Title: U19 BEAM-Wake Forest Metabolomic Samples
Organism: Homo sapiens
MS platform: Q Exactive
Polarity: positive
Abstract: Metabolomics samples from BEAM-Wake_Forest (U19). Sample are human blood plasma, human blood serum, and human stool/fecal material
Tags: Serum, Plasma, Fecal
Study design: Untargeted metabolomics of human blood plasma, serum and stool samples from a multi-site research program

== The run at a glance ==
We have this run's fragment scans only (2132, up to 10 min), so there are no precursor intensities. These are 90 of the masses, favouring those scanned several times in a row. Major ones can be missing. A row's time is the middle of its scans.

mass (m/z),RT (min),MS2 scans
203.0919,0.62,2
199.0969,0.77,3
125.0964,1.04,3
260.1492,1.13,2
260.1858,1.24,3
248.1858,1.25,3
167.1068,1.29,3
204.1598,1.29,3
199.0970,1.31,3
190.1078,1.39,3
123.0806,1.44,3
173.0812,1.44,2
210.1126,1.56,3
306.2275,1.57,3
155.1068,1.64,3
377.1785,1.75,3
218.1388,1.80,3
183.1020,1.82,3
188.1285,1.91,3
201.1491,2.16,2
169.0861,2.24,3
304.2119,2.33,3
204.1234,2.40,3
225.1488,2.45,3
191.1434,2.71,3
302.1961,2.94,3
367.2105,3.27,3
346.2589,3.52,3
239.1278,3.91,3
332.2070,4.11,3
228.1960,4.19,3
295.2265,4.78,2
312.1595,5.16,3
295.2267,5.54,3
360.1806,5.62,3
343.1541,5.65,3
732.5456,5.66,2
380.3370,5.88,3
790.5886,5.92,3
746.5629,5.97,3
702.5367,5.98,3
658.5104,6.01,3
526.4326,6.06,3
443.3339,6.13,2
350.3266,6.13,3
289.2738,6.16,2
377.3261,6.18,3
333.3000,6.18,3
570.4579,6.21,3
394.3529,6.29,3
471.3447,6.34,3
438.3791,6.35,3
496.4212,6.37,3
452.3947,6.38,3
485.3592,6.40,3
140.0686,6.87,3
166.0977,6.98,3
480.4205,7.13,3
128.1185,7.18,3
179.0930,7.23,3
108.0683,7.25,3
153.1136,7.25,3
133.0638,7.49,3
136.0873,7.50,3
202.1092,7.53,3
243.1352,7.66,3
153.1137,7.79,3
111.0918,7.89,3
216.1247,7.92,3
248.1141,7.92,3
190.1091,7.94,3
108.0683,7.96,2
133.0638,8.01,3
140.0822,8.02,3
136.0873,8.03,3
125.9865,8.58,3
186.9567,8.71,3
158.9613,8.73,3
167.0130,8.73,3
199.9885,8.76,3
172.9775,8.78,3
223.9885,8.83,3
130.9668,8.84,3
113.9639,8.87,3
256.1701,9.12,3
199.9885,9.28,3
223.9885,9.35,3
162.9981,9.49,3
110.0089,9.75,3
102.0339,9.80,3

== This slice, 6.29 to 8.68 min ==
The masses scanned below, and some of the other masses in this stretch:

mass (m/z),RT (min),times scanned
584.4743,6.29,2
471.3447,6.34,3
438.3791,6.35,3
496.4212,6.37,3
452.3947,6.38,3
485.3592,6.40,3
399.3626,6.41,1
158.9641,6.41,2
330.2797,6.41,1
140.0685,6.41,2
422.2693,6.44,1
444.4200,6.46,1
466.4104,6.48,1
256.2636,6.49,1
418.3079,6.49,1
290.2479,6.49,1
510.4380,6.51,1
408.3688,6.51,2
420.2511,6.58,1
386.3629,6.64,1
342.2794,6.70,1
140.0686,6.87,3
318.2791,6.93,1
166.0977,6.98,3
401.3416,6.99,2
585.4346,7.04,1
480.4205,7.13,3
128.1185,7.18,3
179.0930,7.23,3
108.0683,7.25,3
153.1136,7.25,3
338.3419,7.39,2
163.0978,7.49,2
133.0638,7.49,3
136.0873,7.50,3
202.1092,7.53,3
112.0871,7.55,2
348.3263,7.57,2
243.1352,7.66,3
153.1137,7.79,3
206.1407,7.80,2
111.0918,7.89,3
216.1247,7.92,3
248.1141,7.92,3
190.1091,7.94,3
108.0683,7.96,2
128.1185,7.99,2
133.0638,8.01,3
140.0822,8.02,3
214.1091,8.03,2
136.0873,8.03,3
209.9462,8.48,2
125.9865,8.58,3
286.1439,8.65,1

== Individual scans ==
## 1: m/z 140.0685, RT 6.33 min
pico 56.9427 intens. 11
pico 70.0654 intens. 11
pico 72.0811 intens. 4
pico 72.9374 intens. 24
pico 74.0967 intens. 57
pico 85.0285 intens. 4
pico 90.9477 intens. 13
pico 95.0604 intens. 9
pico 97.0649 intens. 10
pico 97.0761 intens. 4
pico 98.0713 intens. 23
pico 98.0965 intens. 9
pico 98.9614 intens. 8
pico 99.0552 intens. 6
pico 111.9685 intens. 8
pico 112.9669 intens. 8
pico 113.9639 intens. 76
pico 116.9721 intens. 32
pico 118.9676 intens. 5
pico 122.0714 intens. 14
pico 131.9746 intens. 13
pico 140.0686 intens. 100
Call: Fragments with one fitting formula: 99.0552 C4H7N2O+, 98.0713 C4H8N3+, 95.0604 C5H7N2+, 72.0811 C4H10N+, 70.0654 C4H8N+.

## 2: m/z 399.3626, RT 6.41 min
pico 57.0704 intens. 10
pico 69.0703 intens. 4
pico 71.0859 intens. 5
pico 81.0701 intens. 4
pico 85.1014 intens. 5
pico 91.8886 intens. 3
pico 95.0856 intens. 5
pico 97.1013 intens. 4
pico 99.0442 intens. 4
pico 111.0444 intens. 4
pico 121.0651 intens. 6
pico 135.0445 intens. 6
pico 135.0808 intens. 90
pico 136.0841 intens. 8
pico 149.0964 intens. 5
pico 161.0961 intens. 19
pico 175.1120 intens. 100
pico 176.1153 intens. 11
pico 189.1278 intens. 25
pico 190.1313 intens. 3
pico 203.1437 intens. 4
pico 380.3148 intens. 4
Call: The ion is C28H47O+. Confidence 0.96.
Possible structures (probability): CC(=CCCC1(C)CCc2ccc(C)c(C)c2O1)CCCC(C)CCCC(C)C as [M+H]+ (15%); Beta-tocopherol, Cc1cc(O)c(C)c2c1OC(C)(CCCC(C)CCCC(C)CCCC(C)C)CC2 as [M+H-H2O]+ (4%); none of these (81%)
Peaks: m/z 189.1278 C13H17O+; m/z 175.1120 C12H15O+; m/z 161.0961 C11H13O+; m/z 149.0964 C10H13O+; m/z 135.0808 C9H11O+; m/z 121.0651 C8H9O+; m/z 95.0856 C7H11+; m/z 85.1014 C6H13+; m/z 81.0701 C6H9+; m/z 71.0859 C5H11+; m/z 57.0704 C4H9+

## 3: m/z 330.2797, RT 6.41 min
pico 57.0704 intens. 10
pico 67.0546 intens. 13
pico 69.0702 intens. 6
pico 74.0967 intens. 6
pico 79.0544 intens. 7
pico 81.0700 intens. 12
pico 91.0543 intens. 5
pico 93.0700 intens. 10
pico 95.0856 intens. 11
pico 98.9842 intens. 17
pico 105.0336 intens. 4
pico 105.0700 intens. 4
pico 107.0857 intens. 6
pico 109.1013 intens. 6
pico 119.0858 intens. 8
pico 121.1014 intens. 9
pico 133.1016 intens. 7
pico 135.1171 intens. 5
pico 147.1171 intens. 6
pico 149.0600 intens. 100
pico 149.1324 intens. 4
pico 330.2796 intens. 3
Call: Fragments with one fitting formula: 147.1171 C11H15+, 135.1171 C10H15+, 133.1016 C10H13+, 121.1014 C9H13+, 119.0858 C9H11+, 109.1013 C8H13+, 107.0857 C8H11+, 95.0856 C7H11+, 93.0700 C7H9+, 91.0543 C7H7+, 81.0700 C6H9+, 79.0544 C6H7+, 74.0967 C4H12N+, 69.0702 C5H9+, 67.0546 C5H7+, 57.0704 C4H9+.

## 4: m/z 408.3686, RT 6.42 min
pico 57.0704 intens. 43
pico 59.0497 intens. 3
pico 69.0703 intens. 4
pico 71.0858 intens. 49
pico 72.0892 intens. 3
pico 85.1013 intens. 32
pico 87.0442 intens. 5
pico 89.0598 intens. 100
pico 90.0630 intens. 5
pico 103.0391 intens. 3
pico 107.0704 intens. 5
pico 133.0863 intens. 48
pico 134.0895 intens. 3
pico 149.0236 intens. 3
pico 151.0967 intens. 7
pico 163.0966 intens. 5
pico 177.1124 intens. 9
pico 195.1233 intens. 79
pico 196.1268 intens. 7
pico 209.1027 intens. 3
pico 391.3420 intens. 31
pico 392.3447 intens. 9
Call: [M+NH4]+ of C22H46O5; a weak lead is 2-[2-[2-(2-tetradecoxyethoxy)ethoxy]ethoxy]ethanol, CCCCCCCCCCCCCCOCCOCCOCCOCCO or something close to it. Confidence 0.69. Likely class: Organooxygen compounds.
Peaks: m/z 391.3420 C22H47O5+ loss of NH3; m/z 195.1233 C8H19O5+; m/z 163.0966 C7H15O4+; m/z 151.0967 C6H15O4+; m/z 107.0704 C4H11O3+; m/z 87.0442 C4H7O2+; m/z 85.1013 C6H13+; m/z 71.0858 C5H11+; m/z 69.0703 C5H9+; m/z 57.0704 C4H9+

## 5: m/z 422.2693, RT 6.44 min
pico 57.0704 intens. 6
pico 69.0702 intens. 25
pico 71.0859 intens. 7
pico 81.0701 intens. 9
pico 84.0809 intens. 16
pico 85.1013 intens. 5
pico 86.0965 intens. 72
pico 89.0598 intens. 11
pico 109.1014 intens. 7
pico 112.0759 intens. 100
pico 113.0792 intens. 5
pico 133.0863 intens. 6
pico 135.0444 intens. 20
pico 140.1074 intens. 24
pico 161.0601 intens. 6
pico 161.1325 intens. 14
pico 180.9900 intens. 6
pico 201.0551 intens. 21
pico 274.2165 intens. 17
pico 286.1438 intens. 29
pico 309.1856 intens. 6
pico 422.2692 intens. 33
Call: Ion C27H36NO3+, likely [M+H]+ of C27H35NO3; structure open. Confidence 0.79.
Possible structures for C27H35NO3 [M+H]+ (probability): CC(C)=CCCC1=CCC(C=Cc2ccc3c(c2)OCO3)C(C(=O)N2CCCCC2)C1 (in silico) (10%); none of these (90%)
Peaks: m/z 422.2692 precursor; m/z 309.1856 C21H25O2+; m/z 286.1438 C17H20NO3+; m/z 274.2165 C18H28NO+; m/z 201.0551 C12H9O3+; m/z 161.1325 C12H17+; m/z 161.0601 C10H9O2+; m/z 140.1074 C8H14NO+; m/z 135.0444 C8H7O2+; m/z 112.0759 C6H10NO+; m/z 109.1014 C8H13+; m/z 86.0965 C5H12N+; m/z 85.1013 C6H13+; m/z 84.0809 C5H10N+; m/z 81.0701 C6H9+; m/z 71.0859 C5H11+; m/z 69.0702 C5H9+; m/z 57.0704 C4H9+

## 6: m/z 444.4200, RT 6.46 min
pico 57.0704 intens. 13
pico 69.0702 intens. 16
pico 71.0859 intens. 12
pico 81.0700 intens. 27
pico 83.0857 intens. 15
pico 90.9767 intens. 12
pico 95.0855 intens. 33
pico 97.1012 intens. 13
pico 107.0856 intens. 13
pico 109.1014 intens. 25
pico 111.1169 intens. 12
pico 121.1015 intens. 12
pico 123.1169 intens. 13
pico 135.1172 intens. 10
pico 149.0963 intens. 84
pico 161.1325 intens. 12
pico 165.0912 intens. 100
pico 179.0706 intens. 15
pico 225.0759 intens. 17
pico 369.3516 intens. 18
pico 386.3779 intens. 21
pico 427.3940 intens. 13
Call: Ion formula probably C30H54NO+. Confidence 0.81.
Peaks: m/z 427.3940 C30H51O+ loss of NH3; m/z 386.3779 C27H48N+ loss of C3H6O; m/z 369.3516 C27H45+ loss of C3H9NO; m/z 161.1325 C12H17+; m/z 149.0963 C10H13O+; m/z 135.1172 C10H15+; m/z 123.1169 C9H15+; m/z 121.1015 C9H13+; m/z 111.1169 C8H15+; m/z 109.1014 C8H13+; m/z 107.0856 C8H11+; m/z 97.1012 C7H13+; m/z 95.0855 C7H11+; m/z 83.0857 C6H11+; m/z 81.0700 C6H9+; m/z 71.0859 C5H11+; m/z 69.0702 C5H9+; m/z 57.0704 C4H9+

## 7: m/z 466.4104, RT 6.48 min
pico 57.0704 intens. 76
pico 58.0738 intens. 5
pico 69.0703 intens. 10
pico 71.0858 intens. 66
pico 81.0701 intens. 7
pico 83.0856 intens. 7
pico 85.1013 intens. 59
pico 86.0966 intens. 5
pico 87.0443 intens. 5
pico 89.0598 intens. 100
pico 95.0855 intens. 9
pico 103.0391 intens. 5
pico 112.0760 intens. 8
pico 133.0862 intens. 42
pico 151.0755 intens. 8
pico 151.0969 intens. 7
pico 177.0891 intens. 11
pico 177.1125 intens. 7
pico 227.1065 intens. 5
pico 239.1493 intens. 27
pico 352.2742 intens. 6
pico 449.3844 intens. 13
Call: [M+NH4]+ of C25H52O6; a weak lead is CCCCCCCCCCCCCCCOCCOCCOCCOCCOCCO or something close to it. Confidence 0.53. Likely class: Organooxygen compounds.
Peaks: m/z 449.3844 C25H53O6+ loss of NH3; m/z 239.1493 C10H23O6+; m/z 151.0969 C6H15O4+; m/z 151.0755 C9H11O2+; m/z 103.0391 C4H7O3+; m/z 95.0855 C7H11+; m/z 87.0443 C4H7O2+; m/z 85.1013 C6H13+; m/z 83.0856 C6H11+; m/z 81.0701 C6H9+; m/z 71.0858 C5H11+; m/z 69.0703 C5H9+; m/z 57.0704 C4H9+

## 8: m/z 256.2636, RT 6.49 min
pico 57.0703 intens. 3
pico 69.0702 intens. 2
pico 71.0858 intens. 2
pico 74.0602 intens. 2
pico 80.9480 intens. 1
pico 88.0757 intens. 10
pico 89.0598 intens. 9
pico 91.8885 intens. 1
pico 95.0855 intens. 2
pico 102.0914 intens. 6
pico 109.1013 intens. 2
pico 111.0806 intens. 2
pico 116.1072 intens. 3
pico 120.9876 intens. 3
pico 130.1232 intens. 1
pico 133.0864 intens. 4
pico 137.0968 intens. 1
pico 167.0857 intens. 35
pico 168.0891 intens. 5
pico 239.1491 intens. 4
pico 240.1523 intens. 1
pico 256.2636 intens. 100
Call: The ion is C16H34NO+.

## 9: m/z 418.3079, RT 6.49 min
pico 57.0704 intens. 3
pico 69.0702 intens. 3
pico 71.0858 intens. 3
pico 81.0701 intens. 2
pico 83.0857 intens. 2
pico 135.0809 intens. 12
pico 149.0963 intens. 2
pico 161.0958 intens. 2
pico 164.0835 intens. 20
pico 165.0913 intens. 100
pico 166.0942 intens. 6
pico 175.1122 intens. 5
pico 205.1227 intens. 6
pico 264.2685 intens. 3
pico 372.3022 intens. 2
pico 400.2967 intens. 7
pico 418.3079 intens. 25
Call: Ion formula probably C24H45KNO2+. Another ion of the same compound would help confirm this. Confidence 0.70.
Peaks: m/z 418.3079 precursor; m/z 175.1122 C12H15O+; m/z 165.0913 C10H13O2+; m/z 164.0835 C8H15KN+; m/z 135.0809 C9H11O+

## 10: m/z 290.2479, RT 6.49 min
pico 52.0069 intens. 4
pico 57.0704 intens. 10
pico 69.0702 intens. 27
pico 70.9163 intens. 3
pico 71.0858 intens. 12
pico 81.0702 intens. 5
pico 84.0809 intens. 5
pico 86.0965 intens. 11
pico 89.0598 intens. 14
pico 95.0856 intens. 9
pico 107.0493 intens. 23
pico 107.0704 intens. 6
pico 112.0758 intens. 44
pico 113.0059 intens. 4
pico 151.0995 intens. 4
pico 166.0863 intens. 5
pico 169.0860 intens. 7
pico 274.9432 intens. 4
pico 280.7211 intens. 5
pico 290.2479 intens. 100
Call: Ion formula probably C19H32NO+. Confidence 0.79.
Peaks: m/z 290.2479 precursor; m/z 112.0758 C6H10NO+; m/z 107.0493 C7H7O+; m/z 95.0856 C7H11+; m/z 86.0965 C5H12N+; m/z 84.0809 C5H10N+; m/z 81.0702 C6H9+; m/z 71.0858 C5H11+; m/z 69.0702 C5H9+; m/z 57.0704 C4H9+

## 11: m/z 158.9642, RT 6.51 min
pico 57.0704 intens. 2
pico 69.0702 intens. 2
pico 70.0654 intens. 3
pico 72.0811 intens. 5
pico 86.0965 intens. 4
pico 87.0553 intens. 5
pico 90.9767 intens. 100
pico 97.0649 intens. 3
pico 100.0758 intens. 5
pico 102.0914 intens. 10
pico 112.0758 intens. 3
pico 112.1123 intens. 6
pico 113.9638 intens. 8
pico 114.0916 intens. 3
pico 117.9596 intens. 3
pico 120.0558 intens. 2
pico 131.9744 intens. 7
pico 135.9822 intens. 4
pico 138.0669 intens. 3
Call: Likely salt cluster ion. A better scan would help confirm this. Confidence 0.78.

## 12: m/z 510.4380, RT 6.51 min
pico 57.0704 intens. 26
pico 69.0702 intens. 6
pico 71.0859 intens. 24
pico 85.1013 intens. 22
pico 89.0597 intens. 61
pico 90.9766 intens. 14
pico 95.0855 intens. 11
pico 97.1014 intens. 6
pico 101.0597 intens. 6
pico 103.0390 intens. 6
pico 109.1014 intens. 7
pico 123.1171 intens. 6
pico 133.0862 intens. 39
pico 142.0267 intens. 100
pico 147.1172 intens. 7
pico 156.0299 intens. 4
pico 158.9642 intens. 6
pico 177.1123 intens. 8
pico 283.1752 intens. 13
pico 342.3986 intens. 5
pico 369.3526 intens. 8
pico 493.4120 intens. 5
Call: The ion is C27H60NO7+. Confidence 0.90. Likely class: Organooxygen compounds. A better scan would help confirm this.
Peaks: m/z 493.4120 C27H57O7+ loss of NH3; m/z 283.1752 C12H27O7+; m/z 147.1172 C11H15+; m/z 123.1171 C9H15+; m/z 109.1014 C8H13+; m/z 103.0390 C4H7O3+; m/z 101.0597 C5H9O2+; m/z 97.1014 C7H13+; m/z 95.0855 C7H11+; m/z 85.1013 C6H13+; m/z 71.0859 C5H11+; m/z 69.0702 C5H9+; m/z 57.0704 C4H9+

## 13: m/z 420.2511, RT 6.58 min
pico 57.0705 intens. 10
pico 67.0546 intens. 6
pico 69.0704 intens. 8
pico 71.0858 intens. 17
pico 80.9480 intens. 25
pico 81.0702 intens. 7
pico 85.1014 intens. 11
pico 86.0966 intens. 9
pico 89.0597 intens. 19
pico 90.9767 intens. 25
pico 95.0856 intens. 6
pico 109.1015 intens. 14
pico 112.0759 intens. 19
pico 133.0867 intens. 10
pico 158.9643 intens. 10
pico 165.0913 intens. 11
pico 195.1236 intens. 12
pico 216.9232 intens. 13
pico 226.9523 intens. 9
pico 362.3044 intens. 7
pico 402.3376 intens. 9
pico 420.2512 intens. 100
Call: Ion C25H35NNaO3+, likely [M+Na]+ of C25H35NO3; structure open. Confidence 0.92. Likely class: Benzodioxoles. Another ion of the same compound would help confirm this.
Peaks: m/z 420.2512 precursor; m/z 165.0913 C10H13O2+; m/z 112.0759 C6H10NO+; m/z 109.1015 C8H13+; m/z 95.0856 C7H11+; m/z 86.0966 C5H12N+; m/z 85.1014 C6H13+; m/z 81.0702 C6H9+; m/z 71.0858 C5H11+; m/z 69.0704 C5H9+; m/z 67.0546 C5H7+; m/z 57.0705 C4H9+

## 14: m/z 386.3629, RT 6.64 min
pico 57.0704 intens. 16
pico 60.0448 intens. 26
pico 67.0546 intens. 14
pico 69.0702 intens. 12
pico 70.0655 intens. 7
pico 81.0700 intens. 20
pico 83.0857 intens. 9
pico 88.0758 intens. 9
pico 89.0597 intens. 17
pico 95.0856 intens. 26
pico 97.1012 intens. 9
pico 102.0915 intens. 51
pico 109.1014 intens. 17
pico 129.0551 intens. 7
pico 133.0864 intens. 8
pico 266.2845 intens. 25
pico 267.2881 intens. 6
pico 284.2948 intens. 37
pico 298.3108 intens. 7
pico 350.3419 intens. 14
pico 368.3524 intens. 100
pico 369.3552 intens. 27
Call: Probably Cer 23:0;O2, C23H47NO3, as [M+H]+. Confidence 0.75.
Peaks: m/z 368.3524 C23H46NO2+ loss of H2O; m/z 350.3419 C23H44NO+ loss of 2 H2O; m/z 298.3108 C19H40NO+ loss of C4H8O2; m/z 284.2948 C18H38NO+; m/z 266.2845 C18H36N+; m/z 129.0551 C6H9O3+; m/z 109.1014 C8H13+; m/z 102.0915 C5H12NO+; m/z 97.1012 C7H13+; m/z 95.0856 C7H11+; m/z 88.0758 C4H10NO+; m/z 83.0857 C6H11+; m/z 81.0700 C6H9+; m/z 70.0655 C4H8N+; m/z 69.0702 C5H9+; m/z 67.0546 C5H7+; m/z 60.0448 C2H6NO+; m/z 57.0704 C4H9+

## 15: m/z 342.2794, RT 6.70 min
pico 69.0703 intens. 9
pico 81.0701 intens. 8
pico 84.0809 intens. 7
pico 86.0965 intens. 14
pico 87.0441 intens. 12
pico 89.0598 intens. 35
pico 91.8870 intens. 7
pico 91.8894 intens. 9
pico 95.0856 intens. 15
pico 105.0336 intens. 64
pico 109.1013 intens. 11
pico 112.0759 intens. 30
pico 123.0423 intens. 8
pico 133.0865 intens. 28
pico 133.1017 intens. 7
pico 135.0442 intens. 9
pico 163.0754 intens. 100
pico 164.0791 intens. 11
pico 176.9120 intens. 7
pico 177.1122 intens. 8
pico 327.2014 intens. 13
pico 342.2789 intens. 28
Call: Ion formula probably C23H36NO+. Another ion of the same compound would help confirm this. Some main peaks are unassigned, so the spectrum may be mixed.

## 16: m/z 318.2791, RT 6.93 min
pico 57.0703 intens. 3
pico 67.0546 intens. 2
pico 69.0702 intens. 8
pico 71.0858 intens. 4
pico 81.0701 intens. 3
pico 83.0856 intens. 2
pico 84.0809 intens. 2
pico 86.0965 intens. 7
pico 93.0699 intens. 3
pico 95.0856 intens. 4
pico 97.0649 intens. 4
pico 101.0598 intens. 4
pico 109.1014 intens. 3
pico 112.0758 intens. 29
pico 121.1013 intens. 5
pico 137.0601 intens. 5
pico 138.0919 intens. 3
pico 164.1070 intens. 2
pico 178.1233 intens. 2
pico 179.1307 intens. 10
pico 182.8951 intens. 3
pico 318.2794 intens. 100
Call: Ion formula probably C21H36NO+. Confidence 0.85.
Peaks: m/z 318.2794 precursor; m/z 179.1307 C11H17NO+•; m/z 178.1233 C11H16NO+; m/z 164.1070 C10H14NO+; m/z 138.0919 C8H12NO+; m/z 121.1013 C9H13+; m/z 112.0758 C6H10NO+; m/z 109.1014 C8H13+; m/z 97.0649 C6H9O+; m/z 95.0856 C7H11+; m/z 93.0699 C7H9+; m/z 86.0965 C5H12N+; m/z 84.0809 C5H10N+; m/z 83.0856 C6H11+; m/z 81.0701 C6H9+; m/z 71.0858 C5H11+; m/z 69.0702 C5H9+; m/z 67.0546 C5H7+; m/z 57.0703 C4H9+

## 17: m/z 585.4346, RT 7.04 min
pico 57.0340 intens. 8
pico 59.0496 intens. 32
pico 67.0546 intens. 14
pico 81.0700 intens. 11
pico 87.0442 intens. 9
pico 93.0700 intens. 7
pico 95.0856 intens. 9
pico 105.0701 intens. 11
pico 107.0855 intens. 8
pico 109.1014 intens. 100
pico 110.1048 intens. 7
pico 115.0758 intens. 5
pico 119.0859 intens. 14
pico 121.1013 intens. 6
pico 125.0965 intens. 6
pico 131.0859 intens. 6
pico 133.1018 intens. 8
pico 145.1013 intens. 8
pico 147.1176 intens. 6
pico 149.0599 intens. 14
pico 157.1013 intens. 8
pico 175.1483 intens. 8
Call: Fragments with one fitting formula: 157.1013 C12H13+, 145.1013 C11H13+, 133.1018 C10H13+, 131.0859 C10H11+, 125.0965 C8H13O+, 121.1013 C9H13+, 119.0859 C9H11+, 115.0758 C6H11O2+, 109.1014 C8H13+, 107.0855 C8H11+, 105.0701 C8H9+, 95.0856 C7H11+, 93.0700 C7H9+, 87.0442 C4H7O2+, 81.0700 C6H9+, 67.0546 C5H7+, 59.0496 C3H7O+, 57.0340 C3H5O+. Tentative formulas, best first: C33H61O8+, score 0.28.

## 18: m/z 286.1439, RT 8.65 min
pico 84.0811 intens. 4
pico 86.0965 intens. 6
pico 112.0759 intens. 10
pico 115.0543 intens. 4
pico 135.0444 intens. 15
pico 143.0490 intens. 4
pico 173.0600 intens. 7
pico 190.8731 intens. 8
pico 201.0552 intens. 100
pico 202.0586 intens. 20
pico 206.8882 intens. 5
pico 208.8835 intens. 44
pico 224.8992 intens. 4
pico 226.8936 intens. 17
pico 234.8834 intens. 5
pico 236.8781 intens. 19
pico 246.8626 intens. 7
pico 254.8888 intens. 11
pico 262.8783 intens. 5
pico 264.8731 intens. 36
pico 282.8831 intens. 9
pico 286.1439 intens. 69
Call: The ion is C17H20NO3+.

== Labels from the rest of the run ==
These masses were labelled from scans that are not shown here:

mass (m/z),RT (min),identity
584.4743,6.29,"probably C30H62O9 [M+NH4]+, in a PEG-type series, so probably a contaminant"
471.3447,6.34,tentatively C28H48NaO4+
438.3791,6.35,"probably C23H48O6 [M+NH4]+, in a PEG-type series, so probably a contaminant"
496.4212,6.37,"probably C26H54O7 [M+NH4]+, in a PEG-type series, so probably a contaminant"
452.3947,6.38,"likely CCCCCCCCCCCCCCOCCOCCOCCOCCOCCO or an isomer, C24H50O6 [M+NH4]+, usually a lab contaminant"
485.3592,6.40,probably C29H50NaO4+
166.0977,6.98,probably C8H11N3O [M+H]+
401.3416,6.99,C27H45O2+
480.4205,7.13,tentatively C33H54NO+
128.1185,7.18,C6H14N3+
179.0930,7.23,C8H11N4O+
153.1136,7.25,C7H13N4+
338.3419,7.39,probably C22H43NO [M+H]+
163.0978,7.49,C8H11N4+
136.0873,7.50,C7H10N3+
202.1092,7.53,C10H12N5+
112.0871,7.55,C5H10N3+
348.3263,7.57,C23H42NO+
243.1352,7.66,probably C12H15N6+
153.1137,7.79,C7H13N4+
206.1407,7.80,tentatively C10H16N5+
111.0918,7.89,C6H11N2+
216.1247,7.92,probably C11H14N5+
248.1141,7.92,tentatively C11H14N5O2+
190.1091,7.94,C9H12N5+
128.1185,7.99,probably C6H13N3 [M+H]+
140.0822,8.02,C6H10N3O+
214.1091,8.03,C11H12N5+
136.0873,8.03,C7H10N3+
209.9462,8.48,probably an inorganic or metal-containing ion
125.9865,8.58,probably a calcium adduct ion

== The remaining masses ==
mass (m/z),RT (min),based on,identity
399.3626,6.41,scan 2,C28H47O+
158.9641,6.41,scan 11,probably a salt cluster ion
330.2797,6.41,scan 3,unlabelled
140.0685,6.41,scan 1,unlabelled
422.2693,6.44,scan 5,probably C27H35NO3 [M+H]+
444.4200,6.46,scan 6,tentatively C30H54NO+
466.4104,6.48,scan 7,"tentatively CCCCCCCCCCCCCCCOCCOCCOCCOCCOCCO or an isomer, C25H52O6 [M+NH4]+, usually a lab contaminant"
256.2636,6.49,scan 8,probably C16H34NO+
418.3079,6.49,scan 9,tentatively C24H45KNO2+
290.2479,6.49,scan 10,tentatively C19H32NO+
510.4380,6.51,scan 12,probably C27H60NO7+
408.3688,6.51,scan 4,"tentatively 2-[2-[2-(2-tetradecoxyethoxy)ethoxy]ethoxy]ethanol or an isomer, C22H46O5 [M+NH4]+, usually a lab contaminant"
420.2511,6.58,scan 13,probably C25H35NO3 [M+Na]+
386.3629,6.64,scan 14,"likely Cer 23:0;O2, C23H47NO3 [M+H]+"
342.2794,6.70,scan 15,tentatively C23H36NO+ (the spectrum may be mixed)
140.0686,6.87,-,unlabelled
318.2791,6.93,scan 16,tentatively C21H36NO+
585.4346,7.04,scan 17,unlabelled
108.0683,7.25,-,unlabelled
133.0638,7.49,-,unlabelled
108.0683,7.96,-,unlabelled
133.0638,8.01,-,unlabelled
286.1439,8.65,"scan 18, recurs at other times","probably C17H20NO3+ (perhaps background, or a peak's tail)"